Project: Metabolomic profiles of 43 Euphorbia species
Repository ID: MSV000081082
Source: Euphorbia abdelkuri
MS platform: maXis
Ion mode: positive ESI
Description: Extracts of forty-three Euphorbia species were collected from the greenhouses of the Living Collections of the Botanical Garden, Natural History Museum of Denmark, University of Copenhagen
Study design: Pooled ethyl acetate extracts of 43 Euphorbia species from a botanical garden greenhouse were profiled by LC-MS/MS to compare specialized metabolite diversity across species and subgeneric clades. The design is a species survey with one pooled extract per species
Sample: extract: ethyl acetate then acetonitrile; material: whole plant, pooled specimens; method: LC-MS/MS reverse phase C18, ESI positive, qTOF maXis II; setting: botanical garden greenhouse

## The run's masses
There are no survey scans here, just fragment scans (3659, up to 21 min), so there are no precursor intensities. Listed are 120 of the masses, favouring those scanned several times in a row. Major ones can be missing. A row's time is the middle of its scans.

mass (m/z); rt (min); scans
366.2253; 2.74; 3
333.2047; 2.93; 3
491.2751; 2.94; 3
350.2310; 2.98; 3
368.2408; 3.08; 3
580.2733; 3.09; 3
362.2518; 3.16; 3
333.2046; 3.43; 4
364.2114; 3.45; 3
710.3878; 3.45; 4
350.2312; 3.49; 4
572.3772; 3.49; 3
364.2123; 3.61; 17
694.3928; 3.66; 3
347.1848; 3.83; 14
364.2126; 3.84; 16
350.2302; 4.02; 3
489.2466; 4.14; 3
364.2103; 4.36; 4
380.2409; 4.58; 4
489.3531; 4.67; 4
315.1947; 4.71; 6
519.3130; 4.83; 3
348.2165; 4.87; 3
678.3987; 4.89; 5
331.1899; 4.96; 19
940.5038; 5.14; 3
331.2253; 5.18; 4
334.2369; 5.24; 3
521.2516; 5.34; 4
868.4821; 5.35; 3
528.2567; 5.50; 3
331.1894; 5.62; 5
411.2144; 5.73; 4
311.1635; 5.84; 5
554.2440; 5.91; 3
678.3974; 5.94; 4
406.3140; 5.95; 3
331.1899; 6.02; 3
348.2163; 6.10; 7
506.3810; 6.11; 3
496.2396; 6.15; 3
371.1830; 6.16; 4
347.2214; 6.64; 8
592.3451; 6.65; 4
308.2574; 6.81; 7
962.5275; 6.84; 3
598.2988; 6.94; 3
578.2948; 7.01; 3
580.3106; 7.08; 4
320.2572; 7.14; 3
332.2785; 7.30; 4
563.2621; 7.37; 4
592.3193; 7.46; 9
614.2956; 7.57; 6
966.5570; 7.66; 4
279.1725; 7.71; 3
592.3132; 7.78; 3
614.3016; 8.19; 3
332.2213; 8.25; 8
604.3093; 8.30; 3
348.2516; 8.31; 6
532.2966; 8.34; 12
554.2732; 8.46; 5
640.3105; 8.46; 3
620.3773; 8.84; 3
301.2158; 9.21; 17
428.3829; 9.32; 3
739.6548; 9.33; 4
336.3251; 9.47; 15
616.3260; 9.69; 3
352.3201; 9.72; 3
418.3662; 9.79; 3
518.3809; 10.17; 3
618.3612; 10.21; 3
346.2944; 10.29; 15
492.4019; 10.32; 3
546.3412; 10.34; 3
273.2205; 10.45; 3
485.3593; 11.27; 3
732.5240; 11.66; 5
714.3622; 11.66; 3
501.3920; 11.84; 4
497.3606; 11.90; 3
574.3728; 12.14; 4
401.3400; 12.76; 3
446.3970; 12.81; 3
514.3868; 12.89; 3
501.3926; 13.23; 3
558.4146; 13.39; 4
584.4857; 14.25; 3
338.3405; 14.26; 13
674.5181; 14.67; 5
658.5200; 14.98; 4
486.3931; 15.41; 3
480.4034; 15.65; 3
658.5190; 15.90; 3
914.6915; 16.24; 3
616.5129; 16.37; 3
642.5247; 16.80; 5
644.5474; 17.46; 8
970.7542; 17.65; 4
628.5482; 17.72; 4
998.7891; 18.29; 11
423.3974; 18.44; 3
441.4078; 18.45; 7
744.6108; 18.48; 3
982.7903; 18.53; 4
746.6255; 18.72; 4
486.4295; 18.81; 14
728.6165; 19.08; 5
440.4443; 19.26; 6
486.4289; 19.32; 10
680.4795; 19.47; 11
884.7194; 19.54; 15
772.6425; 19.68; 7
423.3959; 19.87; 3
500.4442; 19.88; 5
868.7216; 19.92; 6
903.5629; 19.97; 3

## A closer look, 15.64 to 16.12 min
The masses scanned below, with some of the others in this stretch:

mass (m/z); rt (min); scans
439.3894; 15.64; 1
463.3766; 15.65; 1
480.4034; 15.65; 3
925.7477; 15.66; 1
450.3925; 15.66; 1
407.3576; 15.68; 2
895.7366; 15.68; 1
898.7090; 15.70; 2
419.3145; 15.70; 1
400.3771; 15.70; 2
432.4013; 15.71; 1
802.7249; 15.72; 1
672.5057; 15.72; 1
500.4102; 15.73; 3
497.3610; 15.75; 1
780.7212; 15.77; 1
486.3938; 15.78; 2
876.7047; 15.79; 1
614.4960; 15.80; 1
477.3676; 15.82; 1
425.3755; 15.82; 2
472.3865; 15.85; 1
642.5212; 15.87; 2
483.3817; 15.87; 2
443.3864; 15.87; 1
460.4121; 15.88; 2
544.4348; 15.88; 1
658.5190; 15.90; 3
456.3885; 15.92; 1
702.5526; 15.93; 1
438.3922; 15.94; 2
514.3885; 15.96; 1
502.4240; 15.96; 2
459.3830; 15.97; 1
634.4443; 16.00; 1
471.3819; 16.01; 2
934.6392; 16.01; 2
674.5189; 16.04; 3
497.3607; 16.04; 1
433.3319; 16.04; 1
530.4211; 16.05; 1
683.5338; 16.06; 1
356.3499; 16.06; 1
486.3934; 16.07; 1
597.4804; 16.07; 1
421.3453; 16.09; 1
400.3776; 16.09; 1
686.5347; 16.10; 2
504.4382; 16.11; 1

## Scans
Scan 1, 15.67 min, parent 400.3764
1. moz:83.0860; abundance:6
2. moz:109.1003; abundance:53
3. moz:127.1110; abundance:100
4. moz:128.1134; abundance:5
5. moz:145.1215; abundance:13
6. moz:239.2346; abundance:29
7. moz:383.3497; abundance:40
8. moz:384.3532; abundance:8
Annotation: Ion formula C24H50NO3+; adduct and structure open. Estimated probability 1.00.
Peak formulas, by exact mass:
- 83.0860 = C6H11+
- 109.1003 = C8H13+
- 127.1110 = C8H15O+
- 145.1215 = C8H17O2+
- 239.2346 = C16H31O+ (loss of C8H19NO2)
- 383.3497 = C24H47O3+ (loss of NH3)

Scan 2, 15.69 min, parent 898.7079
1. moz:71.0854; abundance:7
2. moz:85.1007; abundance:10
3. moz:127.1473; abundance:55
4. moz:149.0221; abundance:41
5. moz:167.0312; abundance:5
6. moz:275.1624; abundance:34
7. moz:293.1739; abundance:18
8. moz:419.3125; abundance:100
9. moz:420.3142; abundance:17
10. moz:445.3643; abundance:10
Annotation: By mass alone: 127.1473 C9H19+, 85.1007 C6H13+, 71.0854 C5H11+.

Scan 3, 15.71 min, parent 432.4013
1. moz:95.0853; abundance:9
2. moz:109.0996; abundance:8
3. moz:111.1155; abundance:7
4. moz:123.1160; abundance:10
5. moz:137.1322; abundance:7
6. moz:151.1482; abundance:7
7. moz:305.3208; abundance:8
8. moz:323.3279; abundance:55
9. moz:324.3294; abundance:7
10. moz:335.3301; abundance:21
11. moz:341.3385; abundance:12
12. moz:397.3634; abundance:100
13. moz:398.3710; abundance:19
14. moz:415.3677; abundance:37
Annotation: Likely the lipid MG 22:0 (C25H50O4, [M+NH4]+). Estimated probability 0.78.
Peak formulas, by exact mass:
- 95.0853 = C7H11+
- 109.0996 = C8H13+
- 111.1155 = C8H15+
- 123.1160 = C9H15+
- 137.1322 = C10H17+
- 323.3279 = C22H43O+
- 335.3301 = C23H43O+
- 341.3385 = C22H45O2+ (loss of C3H9NO2)
- 397.3634 = C25H49O3+ (loss of H2O + NH3)

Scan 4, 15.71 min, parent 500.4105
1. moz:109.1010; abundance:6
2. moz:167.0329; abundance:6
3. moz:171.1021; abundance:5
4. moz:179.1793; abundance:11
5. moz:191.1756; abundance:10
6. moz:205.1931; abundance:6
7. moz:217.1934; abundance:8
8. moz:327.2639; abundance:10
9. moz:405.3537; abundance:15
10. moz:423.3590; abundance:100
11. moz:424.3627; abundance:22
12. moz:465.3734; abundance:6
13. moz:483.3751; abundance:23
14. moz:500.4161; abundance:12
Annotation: C32H54NO3+; most likely C32H50O3 as [M+NH4]+. No structure assigned. Estimated probability 0.84.
Peak formulas, by exact mass:
- 109.1010 = C8H13+
- 205.1931 = C15H25+
- 217.1934 = C16H25+
- 423.3590 = C30H47O+ (loss of C2H7NO2)

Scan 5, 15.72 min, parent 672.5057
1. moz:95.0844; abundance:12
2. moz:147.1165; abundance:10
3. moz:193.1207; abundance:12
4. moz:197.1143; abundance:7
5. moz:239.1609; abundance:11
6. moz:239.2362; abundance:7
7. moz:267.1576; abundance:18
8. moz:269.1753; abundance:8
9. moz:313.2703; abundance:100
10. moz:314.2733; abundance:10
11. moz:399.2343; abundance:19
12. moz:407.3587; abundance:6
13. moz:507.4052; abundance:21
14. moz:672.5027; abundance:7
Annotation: By mass alone: 147.1165 C11H15+, 95.0844 C7H11+.

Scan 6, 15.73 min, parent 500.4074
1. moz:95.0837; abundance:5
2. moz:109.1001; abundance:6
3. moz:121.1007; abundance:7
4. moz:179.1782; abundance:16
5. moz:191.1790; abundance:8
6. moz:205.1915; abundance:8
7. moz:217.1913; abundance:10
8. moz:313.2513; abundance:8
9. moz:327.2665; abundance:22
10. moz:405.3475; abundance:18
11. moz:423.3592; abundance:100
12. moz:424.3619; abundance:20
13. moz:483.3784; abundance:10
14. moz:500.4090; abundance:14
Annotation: C32H54NO3+; most likely C32H50O3 as [M+NH4]+. No structure assigned. Estimated probability 0.94.
Peak formulas, by exact mass:
- 109.1001 = C8H13+
- 179.1782 = C13H23+
- 313.2513 = C22H33O+ (loss of C10H21NO2)
- 327.2665 = C23H35O+ (loss of C9H19NO2)
- 405.3475 = C30H45+
- 423.3592 = C30H47O+ (loss of C2H7NO2)
- 483.3784 = C32H51O3+ (loss of NH3)
- 500.4090 = C32H54NO3+ (precursor)

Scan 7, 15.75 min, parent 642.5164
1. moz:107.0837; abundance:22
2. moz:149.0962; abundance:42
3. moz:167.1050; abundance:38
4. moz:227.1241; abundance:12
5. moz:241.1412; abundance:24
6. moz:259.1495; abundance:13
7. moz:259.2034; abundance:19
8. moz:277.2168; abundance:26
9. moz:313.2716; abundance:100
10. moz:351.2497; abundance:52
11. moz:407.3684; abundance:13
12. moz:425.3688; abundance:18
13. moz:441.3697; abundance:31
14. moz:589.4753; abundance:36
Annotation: Unknown.

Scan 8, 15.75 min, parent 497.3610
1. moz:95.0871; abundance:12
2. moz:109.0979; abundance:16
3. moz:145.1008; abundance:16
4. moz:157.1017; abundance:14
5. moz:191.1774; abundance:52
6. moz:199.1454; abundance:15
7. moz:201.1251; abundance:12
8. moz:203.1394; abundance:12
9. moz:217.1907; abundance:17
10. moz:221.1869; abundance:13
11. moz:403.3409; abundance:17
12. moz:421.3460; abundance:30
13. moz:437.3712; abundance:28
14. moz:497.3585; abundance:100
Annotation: By mass alone: 145.1008 C11H13+.

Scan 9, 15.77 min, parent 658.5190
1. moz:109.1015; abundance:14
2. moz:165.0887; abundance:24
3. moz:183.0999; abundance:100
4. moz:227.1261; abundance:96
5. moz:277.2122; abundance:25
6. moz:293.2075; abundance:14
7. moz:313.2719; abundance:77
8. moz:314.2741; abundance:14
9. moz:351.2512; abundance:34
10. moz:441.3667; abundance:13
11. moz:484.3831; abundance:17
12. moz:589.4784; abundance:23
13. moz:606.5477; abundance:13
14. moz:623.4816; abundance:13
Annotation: Mass differences fit H2O + NH3 to 623.4816.

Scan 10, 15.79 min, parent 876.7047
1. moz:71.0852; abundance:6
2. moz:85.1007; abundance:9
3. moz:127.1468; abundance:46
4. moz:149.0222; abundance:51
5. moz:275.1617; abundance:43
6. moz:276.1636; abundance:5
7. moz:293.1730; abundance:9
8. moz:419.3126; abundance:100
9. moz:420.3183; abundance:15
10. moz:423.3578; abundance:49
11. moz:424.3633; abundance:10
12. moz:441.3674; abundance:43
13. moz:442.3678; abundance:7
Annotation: Ion formula probably C56H94NO6+. Estimated probability 0.70.
Peak formulas, by exact mass:
- 71.0852 = C5H11+
- 85.1007 = C6H13+
- 127.1468 = C9H19+
- 149.0222 = C8H5O3+
- 275.1617 = C17H23O3+
- 293.1730 = C17H25O4+
- 419.3126 = C26H43O4+
- 423.3578 = C30H47O+

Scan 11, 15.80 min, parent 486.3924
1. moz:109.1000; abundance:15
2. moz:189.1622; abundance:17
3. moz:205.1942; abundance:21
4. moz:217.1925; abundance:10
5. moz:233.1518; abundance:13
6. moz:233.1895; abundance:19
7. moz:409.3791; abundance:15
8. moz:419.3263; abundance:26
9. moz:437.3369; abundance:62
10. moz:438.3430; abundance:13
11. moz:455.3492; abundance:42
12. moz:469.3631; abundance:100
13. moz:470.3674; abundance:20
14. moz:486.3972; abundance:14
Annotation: Precursor ion composition C31H52NO3+; no structure assigned.
Peak formulas, by exact mass:
- 109.1000 = C8H13+
- 189.1622 = C14H21+
- 205.1942 = C15H25+
- 233.1518 = C15H21O2+
- 233.1895 = C16H25O+
- 409.3791 = C30H49+ (loss of CH3NO3)
- 419.3263 = C30H43O+
- 437.3369 = C30H45O2+
- 455.3492 = C30H47O3+ (loss of CH5N)
- 469.3631 = C31H49O3+ (loss of NH3)

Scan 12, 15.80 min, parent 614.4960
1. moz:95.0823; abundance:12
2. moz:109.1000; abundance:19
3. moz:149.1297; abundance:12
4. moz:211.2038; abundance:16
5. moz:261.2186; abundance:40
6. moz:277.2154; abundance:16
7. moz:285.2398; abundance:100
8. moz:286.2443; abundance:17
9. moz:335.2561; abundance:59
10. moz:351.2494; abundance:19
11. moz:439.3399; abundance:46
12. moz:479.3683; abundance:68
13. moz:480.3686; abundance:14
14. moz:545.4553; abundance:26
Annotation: Ion formula C35H68NO7+; adduct and structure open. A better scan would help confirm this. Estimated probability 0.93.
Ranked candidates for C35H64O7 [M+NH4]+:
- Annonacin, CCCCCCCCCCCCC(O)C1CCC(C(O)CCCCC(O)CCCCCC(O)CC2=CC(C)OC2=O)O1 (5%)
- Goniothalamicin, CCCCCCCCCCCCCCC(O)C1CCC(C(O)CCC(O)CCCCCC(O)CC2=CC(C)OC2=O)O1 (4%)
- CCCCCCCCCCCCC(O)C1CCC(C(O)CCCCC(O)CCCCCC2CC(CC(C)=O)C(=O)O2)O1 (3%)
- none of these (88%)
Peak formulas, by exact mass:
- 109.1000 = C8H13+
- 211.2038 = C14H27O+
- 261.2186 = C18H29O+
- 277.2154 = C18H29O2+
- 285.2398 = C17H33O3+
- 335.2561 = C21H35O3+
- 439.3399 = C26H47O5+ (loss of C9H21NO2)

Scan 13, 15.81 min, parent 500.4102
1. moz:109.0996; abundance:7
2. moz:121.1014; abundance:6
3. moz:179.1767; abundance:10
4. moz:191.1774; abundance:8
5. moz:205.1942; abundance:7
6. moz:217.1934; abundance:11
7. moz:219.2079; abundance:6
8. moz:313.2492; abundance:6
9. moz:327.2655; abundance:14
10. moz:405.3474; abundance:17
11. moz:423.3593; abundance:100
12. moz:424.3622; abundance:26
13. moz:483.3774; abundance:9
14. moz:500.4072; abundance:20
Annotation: C32H54NO3+; most likely C32H50O3 as [M+NH4]+. No structure assigned. Estimated probability 0.83.
Peak formulas, by exact mass:
- 109.0996 = C8H13+
- 205.1942 = C15H25+
- 217.1934 = C16H25+
- 313.2492 = C22H33O+ (loss of C10H21NO2)
- 327.2655 = C23H35O+ (loss of C9H19NO2)
- 405.3474 = C30H45+
- 423.3593 = C30H47O+ (loss of C2H7NO2)
- 500.4072 = C32H54NO3+ (precursor)

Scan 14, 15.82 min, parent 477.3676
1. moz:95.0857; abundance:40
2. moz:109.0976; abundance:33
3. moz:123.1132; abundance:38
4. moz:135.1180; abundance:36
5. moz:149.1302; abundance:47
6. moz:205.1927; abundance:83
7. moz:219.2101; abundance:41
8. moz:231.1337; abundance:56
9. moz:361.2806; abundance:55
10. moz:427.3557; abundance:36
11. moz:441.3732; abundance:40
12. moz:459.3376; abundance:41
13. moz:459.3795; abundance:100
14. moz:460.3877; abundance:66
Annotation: No annotation.

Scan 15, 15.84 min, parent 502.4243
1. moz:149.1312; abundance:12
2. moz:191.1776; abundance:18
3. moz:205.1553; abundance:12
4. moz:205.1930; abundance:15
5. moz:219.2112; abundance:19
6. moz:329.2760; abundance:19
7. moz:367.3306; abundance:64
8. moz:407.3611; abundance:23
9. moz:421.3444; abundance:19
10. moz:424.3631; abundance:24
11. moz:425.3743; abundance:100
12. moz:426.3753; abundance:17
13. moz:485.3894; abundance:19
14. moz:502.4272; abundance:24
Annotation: No annotation.

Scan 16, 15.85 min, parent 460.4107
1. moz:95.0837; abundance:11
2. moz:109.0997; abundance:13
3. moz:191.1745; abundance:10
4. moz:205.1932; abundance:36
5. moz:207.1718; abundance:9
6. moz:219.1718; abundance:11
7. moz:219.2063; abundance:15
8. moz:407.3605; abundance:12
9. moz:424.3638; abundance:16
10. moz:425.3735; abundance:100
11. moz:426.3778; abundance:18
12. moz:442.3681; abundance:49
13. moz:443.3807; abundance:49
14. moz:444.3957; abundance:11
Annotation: Mass differences fit H2O + NH3 to 425.3735. By mass alone: 109.0997 C8H13+.

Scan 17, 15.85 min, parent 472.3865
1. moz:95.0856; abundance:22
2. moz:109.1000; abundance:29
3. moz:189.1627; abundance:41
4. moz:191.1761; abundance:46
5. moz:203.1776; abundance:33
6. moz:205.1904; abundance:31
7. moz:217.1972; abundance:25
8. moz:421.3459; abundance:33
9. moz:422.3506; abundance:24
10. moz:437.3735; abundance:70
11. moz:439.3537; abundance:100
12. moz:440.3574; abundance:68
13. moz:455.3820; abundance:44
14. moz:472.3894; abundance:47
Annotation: By mass alone: 109.1000 C8H13+, 95.0856 C7H11+.

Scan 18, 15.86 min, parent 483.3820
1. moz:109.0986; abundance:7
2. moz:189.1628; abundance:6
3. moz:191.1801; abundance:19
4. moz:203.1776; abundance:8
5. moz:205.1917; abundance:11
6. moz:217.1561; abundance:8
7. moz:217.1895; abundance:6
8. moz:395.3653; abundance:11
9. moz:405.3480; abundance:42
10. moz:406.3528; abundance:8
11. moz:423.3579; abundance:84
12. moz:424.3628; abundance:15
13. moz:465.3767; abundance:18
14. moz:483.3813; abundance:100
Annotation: C32H51O3+; most likely C32H50O3 as [M+H]+. No structure assigned. Estimated probability 0.89. Class: Prenol lipids.
Peak formulas, by exact mass:
- 189.1628 = C14H21+
- 203.1776 = C15H23+
- 395.3653 = C29H47+ (loss of C3H4O3)
- 405.3480 = C30H45+ (loss of C2H6O3)
- 423.3579 = C30H47O+ (loss of C2H4O2)
- 483.3813 = C32H51O3+ (precursor)

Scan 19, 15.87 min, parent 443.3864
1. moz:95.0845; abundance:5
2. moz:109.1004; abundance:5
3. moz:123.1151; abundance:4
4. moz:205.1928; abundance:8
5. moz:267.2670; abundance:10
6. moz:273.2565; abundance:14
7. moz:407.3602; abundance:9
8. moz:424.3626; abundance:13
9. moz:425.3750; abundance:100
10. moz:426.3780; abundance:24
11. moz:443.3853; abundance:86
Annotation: Ion formula C30H51O2+; adduct and structure open. Estimated probability 1.00.
Peak formulas, by exact mass:
- 95.0845 = C7H11+
- 109.1004 = C8H13+
- 123.1151 = C9H15+
- 205.1928 = C15H25+
- 267.2670 = C18H35O+ (loss of C12H16O)
- 273.2565 = C20H33+ (loss of C10H18O2)
- 425.3750 = C30H49O+ (loss of H2O)
- 443.3853 = C30H51O2+ (precursor)

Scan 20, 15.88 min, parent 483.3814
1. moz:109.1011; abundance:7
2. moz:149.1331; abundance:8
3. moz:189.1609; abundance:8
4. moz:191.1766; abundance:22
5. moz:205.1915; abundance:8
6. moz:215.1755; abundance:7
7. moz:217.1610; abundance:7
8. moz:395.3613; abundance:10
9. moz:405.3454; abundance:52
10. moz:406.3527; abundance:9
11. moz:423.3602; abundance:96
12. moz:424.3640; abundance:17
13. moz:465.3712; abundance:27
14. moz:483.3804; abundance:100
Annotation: Ion formula probably C32H51O3+. This ion alone may not settle the call. Estimated probability 0.84.
Peak formulas, by exact mass:
- 109.1011 = C8H13+
- 423.3602 = C30H47O+ (loss of C2H4O2)
- 465.3712 = C32H49O2+ (loss of H2O)
- 483.3804 = C32H51O3+ (precursor)

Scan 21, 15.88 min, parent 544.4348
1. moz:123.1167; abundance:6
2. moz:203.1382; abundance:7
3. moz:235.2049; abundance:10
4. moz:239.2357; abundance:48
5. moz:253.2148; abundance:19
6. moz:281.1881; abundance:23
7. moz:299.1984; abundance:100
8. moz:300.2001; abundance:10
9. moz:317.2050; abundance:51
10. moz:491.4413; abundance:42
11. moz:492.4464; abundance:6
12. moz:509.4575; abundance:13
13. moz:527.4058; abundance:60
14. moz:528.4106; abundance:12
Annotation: Mass differences fit NH3 to 527.4058. By mass alone: 123.1167 C9H15+.

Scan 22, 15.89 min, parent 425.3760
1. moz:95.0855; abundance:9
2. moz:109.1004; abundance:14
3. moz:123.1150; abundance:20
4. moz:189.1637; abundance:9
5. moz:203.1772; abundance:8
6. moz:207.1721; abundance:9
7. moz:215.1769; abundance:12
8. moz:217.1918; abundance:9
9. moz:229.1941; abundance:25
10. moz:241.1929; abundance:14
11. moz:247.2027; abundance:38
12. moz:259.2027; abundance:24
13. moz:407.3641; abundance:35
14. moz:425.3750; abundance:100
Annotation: Ion formula C30H49O+; adduct and structure open. Estimated probability 1.00.
Peak formulas, by exact mass:
- 95.0855 = C7H11+
- 109.1004 = C8H13+
- 203.1772 = C15H23+
- 207.1721 = C14H23O+
- 229.1941 = C17H25+ (loss of C13H24O)
- 241.1929 = C18H25+ (loss of C12H24O)
- 259.2027 = C18H27O+ (loss of C12H22)
- 407.3641 = C30H47+ (loss of H2O)
- 425.3750 = C30H49O+ (precursor)

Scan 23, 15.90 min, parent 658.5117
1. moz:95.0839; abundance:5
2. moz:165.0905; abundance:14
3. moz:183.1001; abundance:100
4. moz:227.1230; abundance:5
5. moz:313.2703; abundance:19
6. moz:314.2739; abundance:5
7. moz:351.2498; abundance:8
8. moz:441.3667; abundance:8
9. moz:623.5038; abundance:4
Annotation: By mass alone: 165.0905 C10H13O2+. Tentative formulas, best first: C39H68N3O5+ 0.18.

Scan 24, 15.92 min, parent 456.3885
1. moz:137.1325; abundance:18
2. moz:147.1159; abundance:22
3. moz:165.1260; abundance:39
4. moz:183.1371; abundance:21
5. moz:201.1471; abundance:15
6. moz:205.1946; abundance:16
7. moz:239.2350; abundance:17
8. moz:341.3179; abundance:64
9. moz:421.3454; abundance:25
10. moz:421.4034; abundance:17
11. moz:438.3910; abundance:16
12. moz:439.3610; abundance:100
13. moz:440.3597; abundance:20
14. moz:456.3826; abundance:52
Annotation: Mass differences fit NH3 to 439.3610. By mass alone: 147.1159 C11H15+. Tentative formulas, best first: C27H51N3NaO+ 0.09.

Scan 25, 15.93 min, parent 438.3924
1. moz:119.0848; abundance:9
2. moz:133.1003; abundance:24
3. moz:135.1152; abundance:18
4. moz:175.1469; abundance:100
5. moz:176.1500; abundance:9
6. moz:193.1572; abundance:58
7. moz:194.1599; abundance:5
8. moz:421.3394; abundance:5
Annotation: C27H52NO3+; most likely C27H48O3 as [M+NH4]+. No structure assigned. Estimated probability 0.89.
Peak formulas, by exact mass:
- 119.0848 = C9H11+
- 133.1003 = C10H13+
- 135.1152 = C10H15+
- 175.1469 = C13H19+
- 193.1572 = C13H21O+

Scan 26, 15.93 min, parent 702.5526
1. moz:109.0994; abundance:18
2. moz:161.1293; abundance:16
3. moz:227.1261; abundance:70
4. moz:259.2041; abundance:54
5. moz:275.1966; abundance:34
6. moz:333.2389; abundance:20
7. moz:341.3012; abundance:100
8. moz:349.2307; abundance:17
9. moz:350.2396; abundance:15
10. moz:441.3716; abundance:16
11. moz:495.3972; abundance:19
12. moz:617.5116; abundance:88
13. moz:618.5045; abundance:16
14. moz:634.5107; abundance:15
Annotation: Unassigned.

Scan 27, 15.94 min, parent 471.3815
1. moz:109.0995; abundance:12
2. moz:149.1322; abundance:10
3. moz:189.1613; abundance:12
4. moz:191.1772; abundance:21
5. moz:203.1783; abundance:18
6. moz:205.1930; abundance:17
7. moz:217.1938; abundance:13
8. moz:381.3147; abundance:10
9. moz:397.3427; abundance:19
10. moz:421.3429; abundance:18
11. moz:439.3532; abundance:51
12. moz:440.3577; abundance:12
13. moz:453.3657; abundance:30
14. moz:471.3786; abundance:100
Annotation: Ion formula C31H51O3+; adduct and structure open. Estimated probability 0.99.
Ranked candidates for C31H50O3 [M+H]+:
- COC1CCC2(C)C(CCC3(C)C2CC=C2C4CC(C)(C)CCC4(C(=O)O)CCC23C)C1(C)C (20%)
- COC(=O)C12CCC(C)C(C)C1C1=CCC3C4(C)CCC(C)(O)C(C)C4CCC3(C)C1(C)CC2 (7%)
- C=C(C)C1CCC2(C(=O)O)CCC3(C)C(CCC4C5(C)CCC(OC)C(C)(C)C5CCC43C)C12 (5%)
- none of these (68%)
Peak formulas, by exact mass:
- 109.0995 = C8H13+
- 203.1783 = C15H23+
- 205.1930 = C15H25+
- 217.1938 = C16H25+
- 397.3427 = C28H45O+ (loss of C3H6O2)
- 421.3429 = C30H45O+
- 439.3532 = C30H47O2+ (loss of CH4O)
- 471.3786 = C31H51O3+ (precursor)

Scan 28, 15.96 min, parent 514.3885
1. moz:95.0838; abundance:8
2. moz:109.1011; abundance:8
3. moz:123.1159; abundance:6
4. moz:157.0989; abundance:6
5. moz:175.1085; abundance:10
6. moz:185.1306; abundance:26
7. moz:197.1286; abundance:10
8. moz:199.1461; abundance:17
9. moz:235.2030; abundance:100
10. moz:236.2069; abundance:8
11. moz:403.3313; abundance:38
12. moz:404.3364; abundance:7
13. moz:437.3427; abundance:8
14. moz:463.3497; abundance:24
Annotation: By mass alone: 123.1159 C9H15+, 109.1011 C8H13+.

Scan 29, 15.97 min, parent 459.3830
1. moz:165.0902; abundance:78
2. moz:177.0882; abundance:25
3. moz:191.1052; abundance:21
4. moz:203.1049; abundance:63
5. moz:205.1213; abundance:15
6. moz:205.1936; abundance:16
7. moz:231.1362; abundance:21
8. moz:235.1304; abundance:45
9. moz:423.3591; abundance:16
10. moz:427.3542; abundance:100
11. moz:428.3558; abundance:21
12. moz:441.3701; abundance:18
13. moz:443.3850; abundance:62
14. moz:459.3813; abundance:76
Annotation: Tentative formulas, best first: C30H51O3+ 0.78. If C30H51O3+: assigned product ions: 441.3701 C30H49O2+, 427.3542 C29H47O2+, 423.3591 C30H47O+, 235.1304 C14H19O3+, 231.1362 C15H19O2+, 205.1936 C15H25+, 205.1213 C13H17O2+, 203.1049 C13H15O2+, 191.1052 C12H15O2+, 165.0902 C10H13O2+.

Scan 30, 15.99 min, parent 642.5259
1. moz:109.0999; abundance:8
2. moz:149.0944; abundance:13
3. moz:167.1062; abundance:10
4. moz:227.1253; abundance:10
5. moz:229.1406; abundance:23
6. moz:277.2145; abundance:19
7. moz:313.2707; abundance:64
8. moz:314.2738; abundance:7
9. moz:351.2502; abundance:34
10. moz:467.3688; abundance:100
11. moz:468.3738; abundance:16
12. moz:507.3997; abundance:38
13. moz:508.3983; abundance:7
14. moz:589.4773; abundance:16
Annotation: C37H72NO7+; most likely C37H68O7 as [M+NH4]+. No structure assigned. Estimated probability 0.73.
Peak formulas, by exact mass:
- 109.0999 = C8H13+
- 149.0944 = C10H13O+
- 167.1062 = C10H15O2+
- 227.1253 = C12H19O4+
- 277.2145 = C18H29O2+
- 313.2707 = C19H37O3+
- 351.2502 = C21H35O4+
- 467.3688 = C28H51O5+ (loss of C9H21NO2)
- 589.4773 = C37H65O5+ (loss of 2 H2O + NH3)

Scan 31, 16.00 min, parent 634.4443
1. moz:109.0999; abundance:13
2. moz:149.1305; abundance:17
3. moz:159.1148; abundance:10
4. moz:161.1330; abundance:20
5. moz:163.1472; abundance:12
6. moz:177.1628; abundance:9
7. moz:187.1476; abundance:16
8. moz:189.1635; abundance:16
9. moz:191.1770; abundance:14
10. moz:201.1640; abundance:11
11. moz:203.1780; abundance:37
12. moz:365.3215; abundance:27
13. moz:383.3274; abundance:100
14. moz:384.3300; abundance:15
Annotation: By mass alone: 163.1472 C12H19+, 109.0999 C8H13+.

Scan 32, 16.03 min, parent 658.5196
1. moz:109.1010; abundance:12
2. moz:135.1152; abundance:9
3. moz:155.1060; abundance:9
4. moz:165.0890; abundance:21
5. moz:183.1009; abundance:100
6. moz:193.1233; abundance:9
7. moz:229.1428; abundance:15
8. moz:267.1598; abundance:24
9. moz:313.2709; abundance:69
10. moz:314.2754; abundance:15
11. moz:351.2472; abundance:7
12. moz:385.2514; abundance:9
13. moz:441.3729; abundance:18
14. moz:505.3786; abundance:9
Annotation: By mass alone: 155.1060 C9H15O2+, 135.1152 C10H15+, 109.1010 C8H13+.

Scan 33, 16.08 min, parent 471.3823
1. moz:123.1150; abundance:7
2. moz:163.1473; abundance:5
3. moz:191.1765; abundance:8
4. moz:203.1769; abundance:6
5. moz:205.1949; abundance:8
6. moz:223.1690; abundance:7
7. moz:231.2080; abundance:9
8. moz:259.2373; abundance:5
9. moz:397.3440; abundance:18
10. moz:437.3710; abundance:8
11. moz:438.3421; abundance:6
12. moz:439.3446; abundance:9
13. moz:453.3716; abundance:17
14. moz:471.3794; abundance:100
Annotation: Ion formula C31H51O3+; adduct and structure open. A better scan would help confirm this.

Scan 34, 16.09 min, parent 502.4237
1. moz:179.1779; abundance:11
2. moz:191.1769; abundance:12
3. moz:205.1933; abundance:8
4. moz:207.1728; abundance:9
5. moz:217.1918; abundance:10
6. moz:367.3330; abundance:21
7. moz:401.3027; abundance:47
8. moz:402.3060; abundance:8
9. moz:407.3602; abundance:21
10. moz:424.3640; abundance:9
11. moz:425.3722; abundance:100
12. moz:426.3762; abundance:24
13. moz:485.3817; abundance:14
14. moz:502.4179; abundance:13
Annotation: Unassigned.

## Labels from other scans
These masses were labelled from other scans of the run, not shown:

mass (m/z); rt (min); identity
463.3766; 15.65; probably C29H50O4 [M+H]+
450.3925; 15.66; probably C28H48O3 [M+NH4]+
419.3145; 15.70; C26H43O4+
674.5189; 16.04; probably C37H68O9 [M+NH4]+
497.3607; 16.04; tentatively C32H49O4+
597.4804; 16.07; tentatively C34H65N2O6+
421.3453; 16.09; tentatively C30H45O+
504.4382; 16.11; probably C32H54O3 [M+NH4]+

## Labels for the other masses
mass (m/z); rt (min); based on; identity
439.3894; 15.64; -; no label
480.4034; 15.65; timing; probably [M+NH4]+ of the molecule that gives 463.3766 (C29H50O4)
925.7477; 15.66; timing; probably [2M+H]+ of the molecule that gives 463.3766 (C29H50O4)
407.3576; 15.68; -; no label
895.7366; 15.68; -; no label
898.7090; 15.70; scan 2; no label
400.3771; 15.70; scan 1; C24H50NO3+
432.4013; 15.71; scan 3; likely MG 22:0, C25H50O4 [M+NH4]+
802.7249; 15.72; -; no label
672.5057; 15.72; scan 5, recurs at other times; no label (perhaps background, or a peak's tail)
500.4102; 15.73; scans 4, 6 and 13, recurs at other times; probably C32H50O3 [M+NH4]+ (perhaps background, or a peak's tail)
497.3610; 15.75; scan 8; no label
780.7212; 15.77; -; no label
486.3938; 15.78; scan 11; C31H52NO3+
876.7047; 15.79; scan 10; tentatively C56H94NO6+
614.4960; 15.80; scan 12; probably C35H68NO7+
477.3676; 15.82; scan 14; no label
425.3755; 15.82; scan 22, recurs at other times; C30H49O+ (perhaps background, or a peak's tail)
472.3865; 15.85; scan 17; no label
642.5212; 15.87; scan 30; probably C37H68O7 [M+NH4]+
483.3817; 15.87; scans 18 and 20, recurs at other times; probably C32H50O3 [M+H]+ (perhaps background, or a peak's tail)
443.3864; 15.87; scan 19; C30H51O2+
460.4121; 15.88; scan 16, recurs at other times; no label (perhaps background, or a peak's tail)
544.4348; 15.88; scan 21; no label
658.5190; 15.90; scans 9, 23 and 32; no label
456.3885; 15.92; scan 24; no label
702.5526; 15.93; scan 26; no label
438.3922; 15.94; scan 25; probably C27H48O3 [M+NH4]+
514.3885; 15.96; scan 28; no label
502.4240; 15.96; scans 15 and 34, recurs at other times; no label (perhaps background, or a peak's tail)
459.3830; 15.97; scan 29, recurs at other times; no label (perhaps background, or a peak's tail)
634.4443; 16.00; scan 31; no label
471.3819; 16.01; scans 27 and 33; C31H51O3+
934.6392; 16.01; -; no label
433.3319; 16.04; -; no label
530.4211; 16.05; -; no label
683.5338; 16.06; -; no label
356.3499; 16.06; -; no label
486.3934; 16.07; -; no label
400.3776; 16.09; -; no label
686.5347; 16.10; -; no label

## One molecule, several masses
- At 15.65 min, 3 masses probably come from one molecule, C29H50O4: 463.3766 [M+H]+, 480.4034 [M+NH4]+ and 925.7477 [2M+H]+.